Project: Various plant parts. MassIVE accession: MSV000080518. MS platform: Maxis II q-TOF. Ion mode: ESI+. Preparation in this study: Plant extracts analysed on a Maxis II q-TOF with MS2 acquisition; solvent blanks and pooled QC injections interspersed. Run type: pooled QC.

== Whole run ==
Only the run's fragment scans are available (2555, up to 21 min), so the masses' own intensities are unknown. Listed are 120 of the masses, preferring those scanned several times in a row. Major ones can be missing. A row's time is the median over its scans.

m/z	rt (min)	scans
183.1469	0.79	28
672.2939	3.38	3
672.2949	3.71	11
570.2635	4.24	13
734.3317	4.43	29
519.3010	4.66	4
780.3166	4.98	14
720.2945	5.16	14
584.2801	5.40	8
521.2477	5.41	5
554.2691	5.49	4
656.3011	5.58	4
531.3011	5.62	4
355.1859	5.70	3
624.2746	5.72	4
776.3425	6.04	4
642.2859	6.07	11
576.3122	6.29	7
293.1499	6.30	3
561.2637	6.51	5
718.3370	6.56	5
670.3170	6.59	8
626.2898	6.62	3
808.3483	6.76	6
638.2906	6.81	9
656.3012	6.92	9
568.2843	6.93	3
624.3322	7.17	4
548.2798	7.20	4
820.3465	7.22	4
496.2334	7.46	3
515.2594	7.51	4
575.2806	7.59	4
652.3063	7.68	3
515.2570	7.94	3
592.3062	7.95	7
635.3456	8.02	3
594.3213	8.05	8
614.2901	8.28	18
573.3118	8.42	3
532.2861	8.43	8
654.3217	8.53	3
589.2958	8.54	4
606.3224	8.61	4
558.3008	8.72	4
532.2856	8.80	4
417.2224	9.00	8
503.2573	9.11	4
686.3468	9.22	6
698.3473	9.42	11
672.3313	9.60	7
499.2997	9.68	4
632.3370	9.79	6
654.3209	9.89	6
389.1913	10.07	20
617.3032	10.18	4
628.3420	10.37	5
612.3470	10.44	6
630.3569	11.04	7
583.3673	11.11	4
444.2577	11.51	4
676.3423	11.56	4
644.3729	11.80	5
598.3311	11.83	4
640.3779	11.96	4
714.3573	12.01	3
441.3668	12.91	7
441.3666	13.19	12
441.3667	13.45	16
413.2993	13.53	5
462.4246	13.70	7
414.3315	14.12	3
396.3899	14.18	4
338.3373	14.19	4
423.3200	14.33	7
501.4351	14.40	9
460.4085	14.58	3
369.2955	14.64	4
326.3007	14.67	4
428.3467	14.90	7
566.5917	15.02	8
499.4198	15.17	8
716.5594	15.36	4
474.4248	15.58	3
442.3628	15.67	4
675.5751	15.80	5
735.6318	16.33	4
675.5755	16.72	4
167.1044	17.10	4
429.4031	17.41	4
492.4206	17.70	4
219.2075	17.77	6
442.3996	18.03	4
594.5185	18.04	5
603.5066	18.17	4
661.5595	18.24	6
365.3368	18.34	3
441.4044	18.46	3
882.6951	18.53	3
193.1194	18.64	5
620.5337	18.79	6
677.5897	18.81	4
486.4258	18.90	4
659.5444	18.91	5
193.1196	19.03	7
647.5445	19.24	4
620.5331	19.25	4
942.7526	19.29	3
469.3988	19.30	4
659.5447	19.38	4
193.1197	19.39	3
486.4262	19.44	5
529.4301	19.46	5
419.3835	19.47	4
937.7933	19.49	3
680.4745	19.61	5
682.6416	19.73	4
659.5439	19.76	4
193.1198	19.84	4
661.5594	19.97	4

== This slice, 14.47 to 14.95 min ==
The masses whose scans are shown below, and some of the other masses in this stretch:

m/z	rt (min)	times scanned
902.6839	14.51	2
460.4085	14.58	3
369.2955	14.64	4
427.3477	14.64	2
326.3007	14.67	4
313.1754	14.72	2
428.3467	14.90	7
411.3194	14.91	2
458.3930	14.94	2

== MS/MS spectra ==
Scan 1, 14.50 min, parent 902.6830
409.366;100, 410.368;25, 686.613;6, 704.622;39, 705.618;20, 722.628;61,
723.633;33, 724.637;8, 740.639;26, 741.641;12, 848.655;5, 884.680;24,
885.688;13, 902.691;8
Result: Tentatively the lipid HexCer 44:2;O6 (C50H95NO12, [M+H]+). (p = 0.58).
Peak assignments: 409.366 C26H49O3+ | 704.622 C44H82NO5+ | 722.628 C44H84NO6+ | 723.633 C48H83O4+ | 740.639 C44H86NO7+ | 848.655 C50H90NO9+ | 884.680 C50H94NO11+ | 902.691 C50H96NO12+ (precursor)

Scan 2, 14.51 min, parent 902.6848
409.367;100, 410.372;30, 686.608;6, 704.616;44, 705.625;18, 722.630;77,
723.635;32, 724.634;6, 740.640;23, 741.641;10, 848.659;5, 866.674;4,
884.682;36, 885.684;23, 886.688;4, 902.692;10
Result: Tentatively the lipid HexCer 44:2;O6 (C50H95NO12, [M+H]+). (p = 0.58).
Peak assignments: 409.367 C26H49O3+ | 704.616 C44H82NO5+ | 705.625 C41H85O8+ | 722.630 C44H84NO6+ | 740.640 C44H86NO7+ | 848.659 C50H90NO9+ | 866.674 C50H92NO10+ | 884.682 C50H94NO11+ | 902.692 C50H96NO12+ (precursor)

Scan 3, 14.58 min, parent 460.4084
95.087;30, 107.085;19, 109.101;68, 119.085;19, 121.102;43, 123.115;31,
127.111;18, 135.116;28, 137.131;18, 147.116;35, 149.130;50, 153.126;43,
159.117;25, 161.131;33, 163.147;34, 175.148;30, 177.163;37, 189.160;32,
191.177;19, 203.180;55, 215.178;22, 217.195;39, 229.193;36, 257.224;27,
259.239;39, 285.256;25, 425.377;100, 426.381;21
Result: Ion formula probably C30H52NO2+. What was isolated is the M+2 isotope of that ion. (p = 0.58)

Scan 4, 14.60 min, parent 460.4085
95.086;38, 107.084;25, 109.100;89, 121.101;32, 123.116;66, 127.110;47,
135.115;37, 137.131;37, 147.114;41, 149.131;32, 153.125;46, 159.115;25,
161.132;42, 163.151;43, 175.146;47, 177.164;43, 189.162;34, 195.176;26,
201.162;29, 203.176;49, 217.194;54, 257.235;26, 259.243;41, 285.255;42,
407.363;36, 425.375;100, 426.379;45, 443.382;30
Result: Precursor loses NH3 to 443.382. Fragments with one fitting formula: 95.086 C7H11+.

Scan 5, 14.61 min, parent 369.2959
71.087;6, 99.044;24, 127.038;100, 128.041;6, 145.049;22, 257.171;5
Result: Ion C22H41O4+, likely [M+H]+ of C22H40O4; structure open. (p = 0.74).
Peak assignments: 71.087 C5H11+ | 99.044 C5H7O2+ | 127.038 C6H7O3+ | 145.049 C6H9O4+ | 257.171 C14H25O4+

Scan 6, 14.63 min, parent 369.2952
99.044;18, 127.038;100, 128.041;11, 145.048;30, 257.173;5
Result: Ion C22H41O4+, likely [M+H]+ of C22H40O4; structure open. (p = 0.74).
Peak assignments: 99.044 C5H7O2+ | 127.038 C6H7O3+ | 145.048 C6H9O4+ | 257.173 C14H25O4+

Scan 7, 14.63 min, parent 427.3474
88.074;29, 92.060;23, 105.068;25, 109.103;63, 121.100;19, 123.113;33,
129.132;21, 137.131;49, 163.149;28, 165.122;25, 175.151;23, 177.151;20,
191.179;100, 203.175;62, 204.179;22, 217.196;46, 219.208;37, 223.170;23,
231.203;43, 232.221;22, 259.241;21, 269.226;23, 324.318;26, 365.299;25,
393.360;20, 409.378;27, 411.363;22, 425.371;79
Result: Ion formula probably C29H45O2+. What was isolated is the M+2 isotope of that ion.

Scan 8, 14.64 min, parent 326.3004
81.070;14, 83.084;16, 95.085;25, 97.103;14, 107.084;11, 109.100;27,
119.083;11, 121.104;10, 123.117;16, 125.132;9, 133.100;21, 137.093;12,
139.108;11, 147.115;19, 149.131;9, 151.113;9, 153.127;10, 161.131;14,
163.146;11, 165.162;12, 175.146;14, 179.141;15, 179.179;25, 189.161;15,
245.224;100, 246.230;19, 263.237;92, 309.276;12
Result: Ion C20H40NO2+, likely [M+NH4]+ of C20H36O2; structure open. (p = 0.77). Likely class: Fatty Acyls.
Peak assignments: 81.070 C6H9+ | 83.084 C6H11+ | 95.085 C7H11+ | 97.103 C7H13+ | 107.084 C8H11+ | 109.100 C8H13+ | 123.117 C9H15+ | 125.132 C9H17+ | 133.100 C10H13+ | 147.115 C11H15+ | 149.131 C11H17+ | 151.113 C10H15O+ | 153.127 C10H17O+ | 161.131 C12H17+ | 165.162 C12H21+ | 175.146 C13H19+ | 179.141 C12H19O+ | 179.179 C13H23+ | 245.224 C18H29+ | 263.237 C18H31O+ | 309.276 C20H37O2+

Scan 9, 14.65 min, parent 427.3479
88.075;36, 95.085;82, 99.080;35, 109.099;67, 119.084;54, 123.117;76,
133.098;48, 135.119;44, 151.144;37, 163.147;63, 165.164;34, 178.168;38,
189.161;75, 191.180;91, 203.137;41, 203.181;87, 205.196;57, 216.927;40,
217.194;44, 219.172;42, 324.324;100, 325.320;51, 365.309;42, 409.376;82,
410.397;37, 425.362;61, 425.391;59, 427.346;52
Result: Ion formula probably C29H45O2+. What was isolated is the M+2 isotope of that ion.

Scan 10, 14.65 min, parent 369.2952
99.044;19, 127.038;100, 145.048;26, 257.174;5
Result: Ion C22H41O4+, likely [M+H]+ of C22H40O4; structure open. (p = 0.74).
Peak assignments: 99.044 C5H7O2+ | 127.038 C6H7O3+ | 145.048 C6H9O4+ | 257.174 C14H25O4+

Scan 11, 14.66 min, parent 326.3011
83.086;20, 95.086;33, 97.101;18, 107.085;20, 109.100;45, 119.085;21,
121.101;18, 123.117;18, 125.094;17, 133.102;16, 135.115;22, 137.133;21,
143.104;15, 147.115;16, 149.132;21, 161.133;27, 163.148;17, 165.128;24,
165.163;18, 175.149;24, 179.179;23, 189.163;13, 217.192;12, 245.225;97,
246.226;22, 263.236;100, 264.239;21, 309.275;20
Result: Ion C20H40NO2+, likely [M+NH4]+ of C20H36O2; structure open. (p = 0.71). Likely class: Fatty Acyls. This scan alone may not settle the call.
Peak assignments: 83.086 C6H11+ | 95.086 C7H11+ | 97.101 C7H13+ | 107.085 C8H11+ | 109.100 C8H13+ | 119.085 C9H11+ | 121.101 C9H13+ | 123.117 C9H15+ | 125.094 C8H13O+ | 133.102 C10H13+ | 135.115 C10H15+ | 137.133 C10H17+ | 147.115 C11H15+ | 149.132 C11H17+ | 161.133 C12H17+ | 163.148 C12H19+ | 165.128 C11H17O+ | 165.163 C12H21+ | 175.149 C13H19+ | 179.179 C13H23+ | 245.225 C18H29+ | 263.236 C18H31O+ | 309.275 C20H37O2+

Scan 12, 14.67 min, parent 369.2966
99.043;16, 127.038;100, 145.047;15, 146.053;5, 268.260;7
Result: Ion formula probably C22H41O4+. This scan alone may not settle the call. (p = 0.77).
Peak assignments: 99.043 C5H7O2+ | 127.038 C6H7O3+

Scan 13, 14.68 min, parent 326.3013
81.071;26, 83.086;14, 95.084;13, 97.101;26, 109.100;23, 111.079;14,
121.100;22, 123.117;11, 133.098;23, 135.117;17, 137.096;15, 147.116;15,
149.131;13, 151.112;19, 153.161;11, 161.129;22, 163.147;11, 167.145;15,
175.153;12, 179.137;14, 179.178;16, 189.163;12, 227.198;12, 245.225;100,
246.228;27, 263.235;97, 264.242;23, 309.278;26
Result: Ion C20H40NO2+, likely [M+NH4]+ of C20H36O2; structure open. (p = 0.76). Likely class: Fatty Acyls.
Peak assignments: 81.071 C6H9+ | 83.086 C6H11+ | 95.084 C7H11+ | 97.101 C7H13+ | 109.100 C8H13+ | 111.079 C7H11O+ | 121.100 C9H13+ | 123.117 C9H15+ | 135.117 C10H15+ | 137.096 C9H13O+ | 147.116 C11H15+ | 149.131 C11H17+ | 151.112 C10H15O+ | 163.147 C12H19+ | 179.178 C13H23+ | 227.198 C14H27O2+ | 245.225 C18H29+ | 263.235 C18H31O+ | 309.278 C20H37O2+

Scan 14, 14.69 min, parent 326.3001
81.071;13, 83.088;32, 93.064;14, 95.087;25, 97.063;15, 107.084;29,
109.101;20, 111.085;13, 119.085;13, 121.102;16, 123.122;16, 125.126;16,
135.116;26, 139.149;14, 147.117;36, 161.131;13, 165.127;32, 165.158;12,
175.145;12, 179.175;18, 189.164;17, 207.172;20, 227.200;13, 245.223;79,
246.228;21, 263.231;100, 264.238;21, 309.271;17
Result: Precursor loses NH3 to 309.271. Fragments with one fitting formula: 121.102 C9H13+, 95.087 C7H11+, 81.071 C6H9+.

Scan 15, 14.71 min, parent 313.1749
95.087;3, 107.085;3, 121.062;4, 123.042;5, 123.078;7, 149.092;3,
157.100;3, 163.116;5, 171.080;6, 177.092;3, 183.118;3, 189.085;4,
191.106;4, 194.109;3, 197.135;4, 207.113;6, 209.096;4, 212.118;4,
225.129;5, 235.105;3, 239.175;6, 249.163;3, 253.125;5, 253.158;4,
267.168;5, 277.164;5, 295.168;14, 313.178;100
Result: Precursor loses CH2O2 to 267.168, C2H2O3 to 239.175.

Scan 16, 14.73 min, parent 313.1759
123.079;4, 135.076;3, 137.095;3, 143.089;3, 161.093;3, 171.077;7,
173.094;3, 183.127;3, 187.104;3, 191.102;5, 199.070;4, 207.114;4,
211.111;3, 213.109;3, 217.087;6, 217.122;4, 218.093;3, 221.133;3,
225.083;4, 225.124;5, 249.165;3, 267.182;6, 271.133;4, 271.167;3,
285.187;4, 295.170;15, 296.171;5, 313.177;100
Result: Ion formula probably C20H25O3+. This scan alone may not settle the call. (p = 0.84).
Peak assignments: 123.079 C8H11O+ | 137.095 C9H13O+ | 173.094 C12H13O+ | 207.114 C16H15+ | 211.111 C15H15O+ | 217.087 C13H13O3+ | 217.122 C14H17O2+ | 221.133 C17H17+ | 225.124 C16H17O+ | 249.165 C19H21+ | 271.133 C17H19O3+ | 271.167 C18H23O2+ | 285.187 C19H25O2+ | 295.170 C20H23O2+ | 313.177 C20H25O3+ (precursor)

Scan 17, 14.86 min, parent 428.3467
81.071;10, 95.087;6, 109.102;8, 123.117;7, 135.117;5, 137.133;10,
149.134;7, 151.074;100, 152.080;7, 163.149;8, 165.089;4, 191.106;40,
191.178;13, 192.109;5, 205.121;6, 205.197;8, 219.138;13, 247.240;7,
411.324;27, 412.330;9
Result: Likely gamma-Tocotrienol, CC(C)=CCCC(C)=CCCC(C)=CCCC1(C)CCc2cc(O)c(C)c(C)c2O1 or a close isomer (C28H42O2, [M+NH4]+). (p = 0.78). Likely class: Prenol lipids.
Peak assignments: 81.071 C6H9+ | 95.087 C7H11+ | 109.102 C8H13+ | 123.117 C9H15+ | 135.117 C10H15+ | 137.133 C10H17+ | 149.134 C11H17+ | 151.074 C9H11O2+ | 163.149 C12H19+ | 165.089 C10H13O2+ | 191.106 C12H15O2+ | 191.178 C14H23+ | 205.121 C13H17O2+ | 219.138 C14H19O2+ | 247.240 C18H31+ | 411.324 C28H43O2+
Chance of each structure for C28H42O2 [M+NH4]+: gamma-Tocotrienol, CC(C)=CCCC(C)=CCCC(C)=CCCC1(C)CCc2cc(O)c(C)c(C)c2O1 0.17 | beta-Tocotrienol, CC(C)=CCCC(C)=CCCC(C)=CCCC1(C)CCc2c(C)c(O)cc(C)c2O1 0.17 | CC(C)=CCCC(C)=CCCC(C)=CCCC1(C)CCc2c(cc(C)c(O)c2C)O1 0.04 | COc1ccc2c(c1C)CCC(C)(CCC=C(C)CCC=C(C)CCC=C(C)C)O2 0.03 | something else 0.59

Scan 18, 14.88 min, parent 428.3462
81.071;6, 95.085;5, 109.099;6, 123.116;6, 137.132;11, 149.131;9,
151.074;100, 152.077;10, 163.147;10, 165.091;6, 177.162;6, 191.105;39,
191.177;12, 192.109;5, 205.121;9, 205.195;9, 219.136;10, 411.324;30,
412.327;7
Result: Candidate ion formulas, none certain: C23H46N3O4+ 0.24. Fragments with one fitting formula: 81.071 C6H9+.

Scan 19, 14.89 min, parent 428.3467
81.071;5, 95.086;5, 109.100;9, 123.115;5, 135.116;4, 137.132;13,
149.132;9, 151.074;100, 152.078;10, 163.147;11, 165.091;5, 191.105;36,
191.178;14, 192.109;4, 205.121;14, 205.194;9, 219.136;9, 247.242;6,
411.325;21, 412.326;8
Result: Likely gamma-Tocotrienol, CC(C)=CCCC(C)=CCCC(C)=CCCC1(C)CCc2cc(O)c(C)c(C)c2O1 or a close isomer (C28H42O2, [M+NH4]+). (p = 0.72). Likely class: Prenol lipids. This scan alone may not settle the call.
Peak assignments: 81.071 C6H9+ | 95.086 C7H11+ | 109.100 C8H13+ | 123.115 C9H15+ | 135.116 C10H15+ | 137.132 C10H17+ | 149.132 C11H17+ | 151.074 C9H11O2+ | 163.147 C12H19+ | 165.091 C10H13O2+ | 191.105 C12H15O2+ | 191.178 C14H23+ | 205.121 C13H17O2+ | 205.194 C15H25+ | 219.136 C14H19O2+ | 247.242 C18H31+ | 411.325 C28H43O2+
Chance of each structure for C28H42O2 [M+NH4]+: gamma-Tocotrienol, CC(C)=CCCC(C)=CCCC(C)=CCCC1(C)CCc2cc(O)c(C)c(C)c2O1 0.30 | beta-Tocotrienol, CC(C)=CCCC(C)=CCCC(C)=CCCC1(C)CCc2c(C)c(O)cc(C)c2O1 0.20 | CC(C)=CCCC(C)=CCCC(C)=CCCC1(C)CCc2c(cc(C)c(O)c2C)O1 0.03 | COc1ccc2c(c1C)CCC(C)(CCC=C(C)CCC=C(C)CCC=C(C)C)O2 0.03 | something else 0.44

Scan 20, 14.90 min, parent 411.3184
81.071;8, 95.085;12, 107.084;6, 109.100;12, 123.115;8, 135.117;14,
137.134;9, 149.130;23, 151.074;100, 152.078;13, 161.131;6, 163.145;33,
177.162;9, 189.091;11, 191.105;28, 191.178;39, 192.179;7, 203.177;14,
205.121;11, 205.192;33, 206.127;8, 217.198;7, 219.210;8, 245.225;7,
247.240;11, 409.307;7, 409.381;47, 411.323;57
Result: Comes out with scan 17, and together they fit one molecule, C28H42O2, as [M+NH4]+ there and [M+H]+ here. Without that clue: Fragments with one fitting formula: 137.134 C10H17+, 135.117 C10H15+, 81.071 C6H9+.

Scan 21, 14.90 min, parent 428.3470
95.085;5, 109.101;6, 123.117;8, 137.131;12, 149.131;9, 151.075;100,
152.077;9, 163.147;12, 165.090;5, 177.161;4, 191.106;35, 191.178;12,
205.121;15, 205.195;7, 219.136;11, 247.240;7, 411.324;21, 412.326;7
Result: Likely gamma-Tocotrienol, CC(C)=CCCC(C)=CCCC(C)=CCCC1(C)CCc2cc(O)c(C)c(C)c2O1 or a close isomer (C28H42O2, [M+NH4]+). (p = 0.72). Likely class: Prenol lipids. This scan alone may not settle the call.
Peak assignments: 95.085 C7H11+ | 109.101 C8H13+ | 123.117 C9H15+ | 137.131 C10H17+ | 149.131 C11H17+ | 151.075 C9H11O2+ | 163.147 C12H19+ | 165.090 C10H13O2+ | 177.161 C13H21+ | 191.106 C12H15O2+ | 191.178 C14H23+ | 205.121 C13H17O2+ | 205.195 C15H25+ | 219.136 C14H19O2+ | 247.240 C18H31+ | 411.324 C28H43O2+
Chance of each structure for C28H42O2 [M+NH4]+: gamma-Tocotrienol, CC(C)=CCCC(C)=CCCC(C)=CCCC1(C)CCc2cc(O)c(C)c(C)c2O1 0.30 | beta-Tocotrienol, CC(C)=CCCC(C)=CCCC(C)=CCCC1(C)CCc2c(C)c(O)cc(C)c2O1 0.20 | CC(C)=CCCC(C)=CCCC(C)=CCCC1(C)CCc2c(cc(C)c(O)c2C)O1 0.03 | COc1ccc2c(c1C)CCC(C)(CCC=C(C)CCC=C(C)CCC=C(C)C)O2 0.03 | something else 0.44

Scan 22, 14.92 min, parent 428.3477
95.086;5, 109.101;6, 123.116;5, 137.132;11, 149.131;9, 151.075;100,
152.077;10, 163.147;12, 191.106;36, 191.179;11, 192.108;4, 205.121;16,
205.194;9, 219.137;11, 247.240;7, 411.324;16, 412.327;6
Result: Likely gamma-Tocotrienol, CC(C)=CCCC(C)=CCCC(C)=CCCC1(C)CCc2cc(O)c(C)c(C)c2O1 or a close isomer (C28H42O2, [M+NH4]+). (p = 0.78). Likely class: Prenol lipids.
Peak assignments: 95.086 C7H11+ | 109.101 C8H13+ | 123.116 C9H15+ | 137.132 C10H17+ | 149.131 C11H17+ | 151.075 C9H11O2+ | 163.147 C12H19+ | 191.106 C12H15O2+ | 191.179 C14H23+ | 205.121 C13H17O2+ | 205.194 C15H25+ | 219.137 C14H19O2+ | 247.240 C18H31+ | 411.324 C28H43O2+
Chance of each structure for C28H42O2 [M+NH4]+: gamma-Tocotrienol, CC(C)=CCCC(C)=CCCC(C)=CCCC1(C)CCc2cc(O)c(C)c(C)c2O1 0.17 | beta-Tocotrienol, CC(C)=CCCC(C)=CCCC(C)=CCCC1(C)CCc2c(C)c(O)cc(C)c2O1 0.17 | CC(C)=CCCC(C)=CCCC(C)=CCCC1(C)CCc2c(cc(C)c(O)c2C)O1 0.04 | COc1ccc2c(c1C)CCC(C)(CCC=C(C)CCC=C(C)CCC=C(C)C)O2 0.03 | something else 0.59

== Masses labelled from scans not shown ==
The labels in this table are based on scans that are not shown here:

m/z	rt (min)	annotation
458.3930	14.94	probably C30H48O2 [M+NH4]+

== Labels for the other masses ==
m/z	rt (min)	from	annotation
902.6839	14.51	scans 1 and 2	tentatively HexCer 44:2;O6, C50H95NO12 [M+H]+
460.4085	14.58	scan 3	perhaps an isotope peak of C30H52NO2+
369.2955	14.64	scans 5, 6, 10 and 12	probably C22H40O4 [M+H]+
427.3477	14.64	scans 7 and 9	perhaps an isotope peak of C29H45O2+
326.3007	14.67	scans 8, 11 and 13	probably C20H36O2 [M+NH4]+
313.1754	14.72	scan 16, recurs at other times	tentatively C20H25O3+ (perhaps background, or a peak's tail)
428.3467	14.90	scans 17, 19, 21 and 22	likely gamma-Tocotrienol or an isomer, C28H42O2 [M+NH4]+
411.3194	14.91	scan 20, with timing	probably [M+H]+ of the molecule that gives 428.3467 (likely gamma-Tocotrienol or an isomer)

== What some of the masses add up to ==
- At 14.90 min, 2 masses probably come from one molecule, likely gamma-Tocotrienol or an isomer (C28H42O2): 428.3467 [M+NH4]+ and 411.3194 [M+H]+.